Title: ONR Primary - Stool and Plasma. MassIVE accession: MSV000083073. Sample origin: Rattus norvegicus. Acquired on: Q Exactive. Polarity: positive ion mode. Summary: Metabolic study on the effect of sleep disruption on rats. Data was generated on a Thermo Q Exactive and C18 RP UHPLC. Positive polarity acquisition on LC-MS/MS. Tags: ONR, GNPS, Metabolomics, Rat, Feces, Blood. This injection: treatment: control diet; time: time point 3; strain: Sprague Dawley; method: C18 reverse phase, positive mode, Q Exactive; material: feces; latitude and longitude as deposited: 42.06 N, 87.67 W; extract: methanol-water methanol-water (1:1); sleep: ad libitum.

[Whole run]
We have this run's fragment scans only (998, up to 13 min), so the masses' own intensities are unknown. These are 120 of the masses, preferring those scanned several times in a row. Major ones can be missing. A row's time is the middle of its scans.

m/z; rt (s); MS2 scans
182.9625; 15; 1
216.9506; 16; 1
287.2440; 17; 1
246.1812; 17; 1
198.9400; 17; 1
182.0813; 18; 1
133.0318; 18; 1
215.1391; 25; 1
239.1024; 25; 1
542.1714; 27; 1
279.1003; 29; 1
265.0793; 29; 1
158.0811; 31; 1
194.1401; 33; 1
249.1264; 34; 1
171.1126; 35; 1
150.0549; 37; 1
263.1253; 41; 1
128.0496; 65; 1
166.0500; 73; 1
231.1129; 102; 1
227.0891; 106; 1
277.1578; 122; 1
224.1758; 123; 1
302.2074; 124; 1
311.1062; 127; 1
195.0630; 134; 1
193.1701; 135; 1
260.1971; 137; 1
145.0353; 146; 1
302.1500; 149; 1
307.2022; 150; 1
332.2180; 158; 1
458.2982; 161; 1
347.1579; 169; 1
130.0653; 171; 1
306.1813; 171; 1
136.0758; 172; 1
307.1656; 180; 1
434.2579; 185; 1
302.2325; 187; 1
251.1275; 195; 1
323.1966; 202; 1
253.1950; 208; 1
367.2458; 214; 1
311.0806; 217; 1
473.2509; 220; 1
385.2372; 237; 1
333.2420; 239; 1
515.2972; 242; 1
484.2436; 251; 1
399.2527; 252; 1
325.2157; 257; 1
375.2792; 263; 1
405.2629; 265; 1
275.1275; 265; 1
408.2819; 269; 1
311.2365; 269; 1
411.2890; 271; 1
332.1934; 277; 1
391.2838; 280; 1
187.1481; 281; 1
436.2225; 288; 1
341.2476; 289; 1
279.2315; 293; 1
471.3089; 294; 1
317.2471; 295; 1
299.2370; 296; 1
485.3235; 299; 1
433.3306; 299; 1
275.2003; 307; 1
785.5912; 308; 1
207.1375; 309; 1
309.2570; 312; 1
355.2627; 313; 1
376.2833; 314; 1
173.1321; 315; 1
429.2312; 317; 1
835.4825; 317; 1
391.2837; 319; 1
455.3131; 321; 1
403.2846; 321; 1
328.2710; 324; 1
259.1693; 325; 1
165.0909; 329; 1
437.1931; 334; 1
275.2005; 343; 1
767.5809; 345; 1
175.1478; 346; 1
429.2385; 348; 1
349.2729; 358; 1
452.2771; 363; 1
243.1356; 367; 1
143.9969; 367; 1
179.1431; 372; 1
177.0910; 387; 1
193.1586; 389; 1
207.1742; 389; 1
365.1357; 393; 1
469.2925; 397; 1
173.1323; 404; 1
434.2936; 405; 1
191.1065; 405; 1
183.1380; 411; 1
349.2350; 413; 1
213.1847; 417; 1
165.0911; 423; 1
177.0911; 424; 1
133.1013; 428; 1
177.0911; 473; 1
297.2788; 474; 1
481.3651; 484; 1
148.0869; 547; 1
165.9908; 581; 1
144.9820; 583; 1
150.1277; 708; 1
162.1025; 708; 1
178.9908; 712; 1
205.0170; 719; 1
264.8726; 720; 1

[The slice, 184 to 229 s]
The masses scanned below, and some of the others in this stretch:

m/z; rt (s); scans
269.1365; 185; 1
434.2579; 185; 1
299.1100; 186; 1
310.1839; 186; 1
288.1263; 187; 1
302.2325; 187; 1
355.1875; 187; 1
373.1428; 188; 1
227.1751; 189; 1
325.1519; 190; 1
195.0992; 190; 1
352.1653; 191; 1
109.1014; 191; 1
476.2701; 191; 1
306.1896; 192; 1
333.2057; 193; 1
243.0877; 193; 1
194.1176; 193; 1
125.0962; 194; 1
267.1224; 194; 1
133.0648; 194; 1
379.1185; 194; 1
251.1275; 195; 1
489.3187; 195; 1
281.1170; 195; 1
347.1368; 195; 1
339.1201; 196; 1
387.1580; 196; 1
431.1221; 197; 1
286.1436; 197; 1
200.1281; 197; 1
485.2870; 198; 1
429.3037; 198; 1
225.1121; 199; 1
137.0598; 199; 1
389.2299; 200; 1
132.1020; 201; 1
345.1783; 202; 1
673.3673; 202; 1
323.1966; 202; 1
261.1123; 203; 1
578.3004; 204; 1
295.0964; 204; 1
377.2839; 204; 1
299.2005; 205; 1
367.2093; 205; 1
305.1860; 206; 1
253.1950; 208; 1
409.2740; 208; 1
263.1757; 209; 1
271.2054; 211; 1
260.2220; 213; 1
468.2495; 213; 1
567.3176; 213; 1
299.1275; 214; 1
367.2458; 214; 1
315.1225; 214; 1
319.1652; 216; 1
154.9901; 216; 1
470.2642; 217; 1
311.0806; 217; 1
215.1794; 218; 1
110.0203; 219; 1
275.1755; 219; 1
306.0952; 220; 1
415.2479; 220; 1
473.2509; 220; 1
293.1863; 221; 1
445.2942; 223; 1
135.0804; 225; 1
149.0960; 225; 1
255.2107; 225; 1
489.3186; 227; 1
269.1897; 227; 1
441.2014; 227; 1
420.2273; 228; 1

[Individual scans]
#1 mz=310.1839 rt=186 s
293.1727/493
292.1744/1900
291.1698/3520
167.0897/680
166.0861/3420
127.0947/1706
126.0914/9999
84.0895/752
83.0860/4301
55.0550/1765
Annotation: Neutral losses: H2O to 292.1744. By mass alone: 126.0914 C7H12NO+, 83.0860 C6H11+.

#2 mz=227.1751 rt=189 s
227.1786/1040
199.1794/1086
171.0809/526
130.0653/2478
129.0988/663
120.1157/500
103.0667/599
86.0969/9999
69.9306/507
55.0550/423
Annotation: The ion is C12H23N2O2+. Confidence 0.99. Class: Carboxylic acids and derivatives.
Peaks:
55.0550 C4H7+ loss of C8H16N2O2
86.0969 C5H12N+ loss of C7H11NO2

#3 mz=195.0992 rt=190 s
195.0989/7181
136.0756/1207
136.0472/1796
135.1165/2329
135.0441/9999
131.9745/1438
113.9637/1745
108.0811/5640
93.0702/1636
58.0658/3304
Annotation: Ion formula probably C9H16NaO3+. Another ion of the same compound would help confirm this.

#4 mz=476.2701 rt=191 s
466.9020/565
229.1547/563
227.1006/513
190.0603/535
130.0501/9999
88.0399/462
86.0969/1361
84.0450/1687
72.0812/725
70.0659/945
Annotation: By mass alone: 130.0501 C5H8NO3+, 86.0969 C5H12N+, 84.0450 C4H6NO+, 72.0812 C4H10N+, 70.0659 C4H8N+. Commonly read as 84.0450 (glutamate or glutamine fragment), though other structures fit.

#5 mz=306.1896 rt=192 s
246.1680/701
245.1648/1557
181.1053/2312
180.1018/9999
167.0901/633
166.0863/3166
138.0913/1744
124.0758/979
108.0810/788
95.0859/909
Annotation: Ion formula probably C17H25N2O3+. What was isolated is the M+1 isotope of that ion. Confidence 0.55.

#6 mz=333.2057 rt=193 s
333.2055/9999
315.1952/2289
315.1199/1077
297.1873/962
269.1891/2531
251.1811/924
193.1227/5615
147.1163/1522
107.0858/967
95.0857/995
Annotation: [M+H]+ of C20H28O4; a weak lead is Marrubiin, CC1CC2OC(=O)C3(C)CCCC(C)(C23)C1(O)CCc1ccoc1 or something close to it. Confidence 0.50.
Chance of each structure for C20H28O4 [M+H]+:
Marrubiin, CC1CC2OC(=O)C3(C)CCCC(C)(C23)C1(O)CCc1ccoc1: 0.45
CC1CCC2C3(C)CCCC2(OC3=O)C1(C)CCC1=CC(=O)OC1: 0.23
CC(=CC1CC(C)=CC(=O)O1)CCCC(C)C1=CC(=O)C(C)(C)O1: 0.04
other: 0.28
Peaks:
95.0857 C7H11+
107.0858 C8H11+
147.1163 C11H15+ loss of C9H14O4
193.1227 C12H17O2+ loss of C8H12O2
315.1952 C20H27O3+ loss of H2O
333.2055 C20H29O4+ precursor

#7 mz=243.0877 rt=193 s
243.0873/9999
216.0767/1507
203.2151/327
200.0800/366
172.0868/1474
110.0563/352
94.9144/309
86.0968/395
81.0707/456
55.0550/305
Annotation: Tentatively lumichrome, Cc1cc2nc3[nH]c(=O)[nH]c(=O)c3nc2cc1C (C12H10N4O2, [M+H]+). Confidence 0.55.
Chance of each structure for C12H10N4O2 [M+H]+:
lumichrome, Cc1cc2nc3[nH]c(=O)[nH]c(=O)c3nc2cc1C: 0.55
7,9-dimethyl-1H-benzo[g]pteridine-2,4-dione, Cc1cc(C)c2nc3[nH]c(=O)[nH]c(=O)c3nc2c1: 0.05
9,10-dimethylbenzo[g]pteridine-2,4-dione, Cc1cccc2nc3c(=O)[nH]c(=O)nc-3n(C)c12: 0.05
other: 0.35
Peaks:
55.0550 C4H7+ loss of C8H4N4O2
172.0868 C10H10N3+ loss of C2HNO2
216.0767 C11H10N3O2+ loss of HCN
243.0873 C12H11N4O2+ precursor

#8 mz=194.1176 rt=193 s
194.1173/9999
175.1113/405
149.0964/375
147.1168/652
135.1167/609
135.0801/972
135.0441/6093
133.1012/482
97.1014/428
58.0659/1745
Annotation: The ion is C11H16NO2+. A better scan would help confirm this. Confidence 0.94.
Chance of each structure for C11H16NO2 [M]+:
(4-carboxyphenyl)methyl-trimethylazanium, C[N+](C)(C)Cc1ccc(C(=O)O)cc1: 0.17
other: 0.83
Peaks:
58.0659 C3H8N+ loss of C8H8O2
97.1014 C7H13+ loss of C4H3NO2
133.1012 C10H13+ loss of CH3NO2
135.0441 C8H7O2+ loss of C3H9N
135.0801 C9H11O+ loss of C2H5NO
135.1167 C10H15+ loss of CHNO2
149.0964 C10H13O+ loss of CH3NO
194.1173 C11H16NO2+ precursor

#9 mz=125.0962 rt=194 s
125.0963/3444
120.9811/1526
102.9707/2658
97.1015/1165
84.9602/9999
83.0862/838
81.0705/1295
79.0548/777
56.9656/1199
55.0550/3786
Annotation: Ion C8H13O+, likely [M+H]+ of C8H12O; structure open. Much of the strong signal is not assigned to this ion.

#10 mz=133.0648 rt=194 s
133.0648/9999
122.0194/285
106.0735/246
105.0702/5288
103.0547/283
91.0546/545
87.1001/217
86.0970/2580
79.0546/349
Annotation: Neutral losses: CO to 105.0702, C2H2O to 91.0546. By mass alone: 105.0702 C8H9+, 103.0547 C8H7+, 91.0546 C7H7+, 86.0970 C5H12N+, 79.0546 C6H7+. Commonly read as 86.0970 (leucine or isoleucine immonium), though other structures fit.

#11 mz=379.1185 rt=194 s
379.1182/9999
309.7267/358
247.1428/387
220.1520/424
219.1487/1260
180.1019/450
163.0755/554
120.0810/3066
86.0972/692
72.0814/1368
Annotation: By mass alone: 120.0810 C8H10N+, 86.0972 C5H12N+, 72.0814 C4H10N+. Commonly read as 120.0810 (phenylalanine immonium), 86.0972 (leucine or isoleucine immonium), though other structures fit. Candidate ion formulas, none certain: C20H21ClN2NaO2+ 0.13.

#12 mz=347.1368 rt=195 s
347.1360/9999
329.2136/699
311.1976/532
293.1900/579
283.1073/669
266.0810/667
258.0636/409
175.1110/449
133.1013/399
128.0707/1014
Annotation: Ion C19H20N2NaO3+, likely [M+Na]+ of C19H20N2O3; structure open. Another ion of the same compound would help confirm this. Confidence 0.83.
Peaks:
128.0707 C6H10NO2+
133.1013 C10H13+
175.1110 C12H15O+ loss of C7H5N2NaO2
266.0810 C16H12NO3+ loss of C3H8NNa
283.1073 C16H15N2O3+ loss of C3H5Na
347.1360 C19H20N2NaO3+ precursor

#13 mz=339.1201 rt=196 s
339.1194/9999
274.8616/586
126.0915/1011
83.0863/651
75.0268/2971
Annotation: The ion is C18H20NaO5+. Another ion of the same compound would help confirm this.

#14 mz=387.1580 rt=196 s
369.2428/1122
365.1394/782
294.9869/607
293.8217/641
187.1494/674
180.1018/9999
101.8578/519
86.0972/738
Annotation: Ion formula probably C17H27N2O6S+. A better scan would help confirm this. Confidence 0.80.
Peaks:
86.0972 C5H12N+
180.1018 C10H14NO2+

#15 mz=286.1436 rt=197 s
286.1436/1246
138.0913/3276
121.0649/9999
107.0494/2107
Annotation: Likely 3-(4-hydroxyphenyl)-N-[2-(4-hydroxyphenyl)ethyl]propanamide, O=C(CCc1ccc(O)cc1)NCCc1ccc(O)cc1 (C17H19NO3, [M+H]+). Confidence 0.72.
Chance of each structure for C17H19NO3 [M+H]+:
3-(4-hydroxyphenyl)-N-[2-(4-hydroxyphenyl)ethyl]propanamide, O=C(CCc1ccc(O)cc1)NCCc1ccc(O)cc1: 0.72
other: 0.28
Peaks:
107.0494 C7H7O+ hydroxybenzyl
121.0649 C8H9O+ from *CCc1ccc(O)cc1
138.0913 C8H12NO+ from *NCCc1ccc(O)cc1
286.1436 C17H20NO3+ precursor

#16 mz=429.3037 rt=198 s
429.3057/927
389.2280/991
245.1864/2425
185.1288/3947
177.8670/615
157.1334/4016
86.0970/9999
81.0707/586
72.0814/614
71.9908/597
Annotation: By mass alone: 157.1334 C8H17N2O+, 86.0970 C5H12N+, 72.0814 C4H10N+. Commonly read as 86.0970 (leucine or isoleucine immonium), though other structures fit.

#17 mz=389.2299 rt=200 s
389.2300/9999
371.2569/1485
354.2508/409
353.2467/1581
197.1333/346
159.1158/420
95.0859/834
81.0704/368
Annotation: Ion formula probably C21H34NaO5+. A better scan would help confirm this.

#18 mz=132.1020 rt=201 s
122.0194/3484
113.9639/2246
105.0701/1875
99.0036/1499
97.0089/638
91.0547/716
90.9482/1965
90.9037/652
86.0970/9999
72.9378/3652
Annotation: Ion C6H14NO2+, likely [M+H]+ of C6H13NO2; structure open. Much of the strong signal is not assigned to this ion.

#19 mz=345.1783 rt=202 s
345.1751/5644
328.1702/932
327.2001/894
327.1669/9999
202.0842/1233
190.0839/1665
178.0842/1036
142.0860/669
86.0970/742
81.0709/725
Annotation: By mass alone: 86.0970 C5H12N+. Candidate ion formulas, none certain: C17H26N2NaO4+ 0.22.

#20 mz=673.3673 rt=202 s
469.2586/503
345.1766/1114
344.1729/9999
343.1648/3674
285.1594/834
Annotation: Ion C32H49N8O8+, likely [M+H]+ of C32H48N8O8; structure open. A better scan would help confirm this. Confidence 0.87.
Peaks:
285.1594 C17H21N2O2+
343.1648 C19H23N2O4+
344.1729 C17H22N5O3+

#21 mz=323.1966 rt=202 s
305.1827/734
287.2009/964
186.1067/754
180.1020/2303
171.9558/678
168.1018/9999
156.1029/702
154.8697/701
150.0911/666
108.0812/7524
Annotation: Ion formula probably C17H27N2O4+. Another ion of the same compound would help confirm this. Confidence 0.71.
Peaks:
108.0812 C7H10N+
150.0911 C9H12NO+ loss of C8H15NO3
156.1029 C8H14NO2+ loss of C9H13NO2
168.1018 C9H14NO2+ loss of C8H13NO2
180.1020 C10H14NO2+ loss of C7H13NO2

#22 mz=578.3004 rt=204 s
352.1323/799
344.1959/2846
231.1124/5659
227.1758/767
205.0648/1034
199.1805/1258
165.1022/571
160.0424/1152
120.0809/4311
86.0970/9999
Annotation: Ion formula probably C28H44N5O6S+. Confidence 0.65.
Peaks:
86.0970 C5H12N+
120.0809 C8H10N+
160.0424 C6H10NO2S+
165.1022 C9H13N2O+
199.1805 C11H23N2O+
227.1758 C12H23N2O2+
231.1124 C13H15N2O2+
352.1323 C16H22N3O4S+

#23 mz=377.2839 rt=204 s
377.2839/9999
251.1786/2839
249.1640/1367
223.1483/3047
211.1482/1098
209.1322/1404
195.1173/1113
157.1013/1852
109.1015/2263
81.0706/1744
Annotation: By mass alone: 157.1013 C12H13+, 109.1015 C8H13+, 81.0706 C6H9+.

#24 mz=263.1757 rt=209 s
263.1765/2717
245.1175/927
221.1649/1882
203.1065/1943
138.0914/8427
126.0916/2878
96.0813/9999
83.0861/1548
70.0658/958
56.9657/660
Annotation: Ion formula probably C15H23N2O2+. Confidence 0.58.
Peaks:
70.0658 C4H8N+ loss of C11H15NO2
83.0861 C6H11+ loss of C9H12N2O2
96.0813 C6H10N+ loss of C9H13NO2
126.0916 C7H12NO+ loss of C8H11NO
138.0914 C8H12NO+ loss of C7H11NO
203.1065 C13H15O2+ loss of C2H8N2
221.1649 C13H21N2O+ loss of C2H2O
263.1765 C15H23N2O2+ precursor

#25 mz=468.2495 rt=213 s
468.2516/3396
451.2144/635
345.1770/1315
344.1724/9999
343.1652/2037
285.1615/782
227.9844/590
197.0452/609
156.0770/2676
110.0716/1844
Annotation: Ion formula probably C26H34N3O5+. May be an in-source fragment. Confidence 0.72.
Peaks:
110.0716 C5H8N3+
156.0770 C6H10N3O2+
197.0452 C9H9O5+
343.1652 C19H23N2O4+ loss of C7H11NO
344.1724 C19H24N2O4+•
468.2516 C26H34N3O5+ precursor

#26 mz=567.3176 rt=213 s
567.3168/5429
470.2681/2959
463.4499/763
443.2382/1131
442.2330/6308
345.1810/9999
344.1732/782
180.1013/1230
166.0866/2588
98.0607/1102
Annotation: By mass alone: 98.0607 C5H8NO+.

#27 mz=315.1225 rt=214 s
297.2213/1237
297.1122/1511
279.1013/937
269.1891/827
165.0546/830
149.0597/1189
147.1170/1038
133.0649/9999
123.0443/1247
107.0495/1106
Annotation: Ion C18H19O5+, likely [M+H]+ of C18H18O5; structure open. Confidence 0.93.
Chance of each structure for C18H18O5 [M+H]+:
5-Hydroxyenterolactone, O=C1OCC(Cc2cccc(O)c2)C1Cc1cc(O)cc(O)c1: 0.26
4'-Hydroxyenterolactone, O=C1OCC(Cc2ccc(O)c(O)c2)C1Cc1cccc(O)c1: 0.10
4-Hydroxyenterolactone, O=C1OCC(Cc2cccc(O)c2)C1Cc1ccc(O)c(O)c1: 0.08
6'-Hydroxyenterolactone, O=C1OCC(Cc2cc(O)ccc2O)C1Cc1cccc(O)c1: 0.04
6-Hydroxyenterolactone, O=C1OCC(Cc2cccc(O)c2)C1Cc1cc(O)ccc1O: 0.04
other: 0.48
Peaks:
107.0495 C7H7O+
123.0443 C7H7O2+ loss of C11H12O3
133.0649 C9H9O+ loss of C9H10O4
147.1170 C11H15+ loss of C7H4O5
149.0597 C9H9O2+ loss of C9H10O3
165.0546 C9H9O3+ loss of C9H10O2
279.1013 C18H15O3+ loss of 2 H2O
297.1122 C18H17O4+ loss of H2O

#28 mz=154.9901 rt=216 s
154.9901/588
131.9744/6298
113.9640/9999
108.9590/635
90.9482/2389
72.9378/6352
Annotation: Reads as inorganic or metal-containing ion. Confidence 0.80.

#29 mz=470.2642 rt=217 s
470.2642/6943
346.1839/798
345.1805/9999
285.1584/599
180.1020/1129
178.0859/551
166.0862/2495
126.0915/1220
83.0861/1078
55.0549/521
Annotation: Ion formula probably C26H36N3O5+. May be an in-source fragment. Confidence 0.89.
Peaks:
55.0549 C4H7+
83.0861 C6H11+
126.0915 C7H12NO+
166.0862 C9H12NO2+
178.0859 C10H12NO2+
180.1020 C10H14NO2+
345.1805 C19H25N2O4+ loss of C7H11NO
470.2642 C26H36N3O5+ precursor

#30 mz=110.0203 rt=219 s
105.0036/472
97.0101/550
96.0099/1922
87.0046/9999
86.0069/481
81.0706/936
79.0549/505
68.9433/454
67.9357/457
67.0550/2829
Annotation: Reads as inorganic or metal-containing ion. A better scan would help confirm this. Confidence 0.90.

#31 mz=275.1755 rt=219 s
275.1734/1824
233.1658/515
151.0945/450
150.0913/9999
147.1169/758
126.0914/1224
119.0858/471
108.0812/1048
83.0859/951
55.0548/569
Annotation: Ion C16H23N2O2+, likely [M+H]+ of C16H22N2O2; structure open. Confidence 0.71.
Peaks:
55.0548 C4H7+
83.0859 C6H11+ loss of C10H12N2O2
108.0812 C7H10N+ loss of C9H13NO2
119.0858 C9H11+ loss of C7H12N2O2
126.0914 C7H12NO+ loss of C9H11NO
147.1169 C11H15+ loss of C5H8N2O2
150.0913 C9H12NO+ loss of C7H11NO
233.1658 C14H21N2O+ loss of C2H2O
275.1734 C16H23N2O2+ precursor

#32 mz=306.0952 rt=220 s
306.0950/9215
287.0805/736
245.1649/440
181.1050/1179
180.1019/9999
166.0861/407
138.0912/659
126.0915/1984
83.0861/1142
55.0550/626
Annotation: By mass alone: 138.0912 C8H12NO+, 126.0915 C7H12NO+, 83.0861 C6H11+.

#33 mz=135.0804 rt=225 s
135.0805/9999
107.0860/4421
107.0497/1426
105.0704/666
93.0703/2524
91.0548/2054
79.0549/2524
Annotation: The ion is C9H11O+. Confidence 1.00.
Peaks:
79.0549 C6H7+ loss of C3H4O
91.0548 C7H7+ loss of C2H4O
93.0703 C7H9+ loss of C2H2O
105.0704 C8H9+ loss of CH2O
107.0497 C7H7O+ loss of C2H4
107.0860 C8H11+ loss of CO
135.0805 C9H11O+ precursor

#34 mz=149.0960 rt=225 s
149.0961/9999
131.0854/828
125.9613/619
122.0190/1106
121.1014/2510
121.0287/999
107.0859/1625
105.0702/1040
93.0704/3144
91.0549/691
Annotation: The ion is C10H13O+. Confidence 1.00.
Peaks:
91.0549 C7H7+ loss of C3H6O
93.0704 C7H9+ loss of C3H4O
105.0702 C8H9+ loss of C2H4O
107.0859 C8H11+ loss of C2H2O
121.1014 C9H13+ loss of CO
131.0854 C10H11+ loss of H2O
149.0961 C10H13O+ precursor

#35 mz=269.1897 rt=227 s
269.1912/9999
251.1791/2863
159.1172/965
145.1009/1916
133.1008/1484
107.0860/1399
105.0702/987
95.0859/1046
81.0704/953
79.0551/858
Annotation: The ion is C19H25O+. Confidence 1.00.
Peaks:
79.0551 C6H7+ loss of C13H18O
81.0704 C6H9+ loss of C13H16O
95.0859 C7H11+ loss of C12H14O
105.0702 C8H9+ loss of C11H16O
107.0860 C8H11+ loss of C11H14O
133.1008 C10H13+ loss of C9H12O
145.1009 C11H13+ loss of C8H12O
159.1172 C12H15+ loss of C7H10O
251.1791 C19H23+ loss of H2O
269.1912 C19H25O+ precursor

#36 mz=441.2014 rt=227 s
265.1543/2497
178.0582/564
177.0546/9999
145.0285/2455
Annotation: Level 3: C24H28N2O6 | [M+H]+ | Diferuloyl putrescine or isomer | C(=Cc1ccc(O)c(OC)c1)C(=O)NCCCCNC(=O)C=Cc1ccc(O)c(OC)c1.
Peaks:
145.0285 C9H5O2+
177.0546 C10H9O3+
265.1543 C14H21N2O3+ loss of C10H8O3

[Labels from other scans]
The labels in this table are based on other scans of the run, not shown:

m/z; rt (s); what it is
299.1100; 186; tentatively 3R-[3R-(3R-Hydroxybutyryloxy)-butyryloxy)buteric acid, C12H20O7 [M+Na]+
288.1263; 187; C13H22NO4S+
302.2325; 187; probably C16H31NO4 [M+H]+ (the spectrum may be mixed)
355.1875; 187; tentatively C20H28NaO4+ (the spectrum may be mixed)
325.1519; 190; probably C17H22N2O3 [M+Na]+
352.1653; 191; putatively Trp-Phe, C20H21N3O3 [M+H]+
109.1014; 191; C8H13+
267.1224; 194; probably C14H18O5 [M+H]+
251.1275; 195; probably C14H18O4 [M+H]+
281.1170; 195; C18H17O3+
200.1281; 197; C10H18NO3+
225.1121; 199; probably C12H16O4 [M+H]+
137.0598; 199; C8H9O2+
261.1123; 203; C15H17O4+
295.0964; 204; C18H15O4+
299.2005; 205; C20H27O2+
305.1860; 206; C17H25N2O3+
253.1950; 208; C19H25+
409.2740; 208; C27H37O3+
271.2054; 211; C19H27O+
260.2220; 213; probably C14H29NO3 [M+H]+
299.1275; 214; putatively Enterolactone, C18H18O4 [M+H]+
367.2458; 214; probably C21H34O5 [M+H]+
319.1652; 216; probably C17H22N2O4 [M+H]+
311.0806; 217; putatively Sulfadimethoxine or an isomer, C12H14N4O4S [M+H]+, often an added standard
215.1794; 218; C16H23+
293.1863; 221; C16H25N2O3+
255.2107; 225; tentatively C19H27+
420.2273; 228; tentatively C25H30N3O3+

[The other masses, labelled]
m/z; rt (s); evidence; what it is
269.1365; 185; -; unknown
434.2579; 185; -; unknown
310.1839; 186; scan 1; unknown
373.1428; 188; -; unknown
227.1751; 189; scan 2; C12H23N2O2+
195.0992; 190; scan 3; tentatively C9H16NaO3+
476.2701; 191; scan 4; unknown
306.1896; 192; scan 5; perhaps an isotope peak of C17H25N2O3+
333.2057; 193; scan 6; tentatively Marrubiin or an isomer, C20H28O4 [M+H]+
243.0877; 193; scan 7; tentatively lumichrome, C12H10N4O2 [M+H]+
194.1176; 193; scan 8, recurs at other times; probably C11H16NO2+ (perhaps background, or a peak's tail)
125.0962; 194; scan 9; probably C8H12O [M+H]+ (the spectrum may be mixed)
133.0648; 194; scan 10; unknown
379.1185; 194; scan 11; unknown
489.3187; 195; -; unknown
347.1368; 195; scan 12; probably C19H20N2O3 [M+Na]+
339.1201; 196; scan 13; probably C18H20NaO5+
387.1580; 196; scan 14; tentatively C17H27N2O6S+
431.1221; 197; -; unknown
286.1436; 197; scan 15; likely 3-(4-hydroxyphenyl)-N-[2-(4-hydroxyphenyl)ethyl]propanamide, C17H19NO3 [M+H]+
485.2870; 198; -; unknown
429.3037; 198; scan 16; unknown
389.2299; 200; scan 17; tentatively C21H34NaO5+
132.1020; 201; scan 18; probably C6H13NO2 [M+H]+ (the spectrum may be mixed)
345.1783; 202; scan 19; unknown
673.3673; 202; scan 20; probably C32H48N8O8 [M+H]+
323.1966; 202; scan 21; tentatively C17H27N2O4+
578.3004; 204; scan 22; tentatively C28H44N5O6S+
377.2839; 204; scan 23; unknown
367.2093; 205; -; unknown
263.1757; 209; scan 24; tentatively C15H23N2O2+
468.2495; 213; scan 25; tentatively C26H34N3O5+
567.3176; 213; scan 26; unknown
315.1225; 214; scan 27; probably C18H18O5 [M+H]+
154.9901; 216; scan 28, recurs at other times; probably an inorganic or metal-containing ion (perhaps background, or a peak's tail)
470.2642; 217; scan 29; tentatively C26H36N3O5+
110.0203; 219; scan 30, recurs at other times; probably an inorganic or metal-containing ion (perhaps background, or a peak's tail)
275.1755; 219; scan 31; probably C16H22N2O2 [M+H]+
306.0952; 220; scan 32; unknown
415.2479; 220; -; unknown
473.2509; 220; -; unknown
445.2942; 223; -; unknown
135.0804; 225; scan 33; C9H11O+
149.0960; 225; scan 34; C10H13O+
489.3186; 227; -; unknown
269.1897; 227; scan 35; C19H25O+
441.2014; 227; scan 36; tentatively Diferuloyl putrescine or an isomer, C24H28N2O6 [M+H]+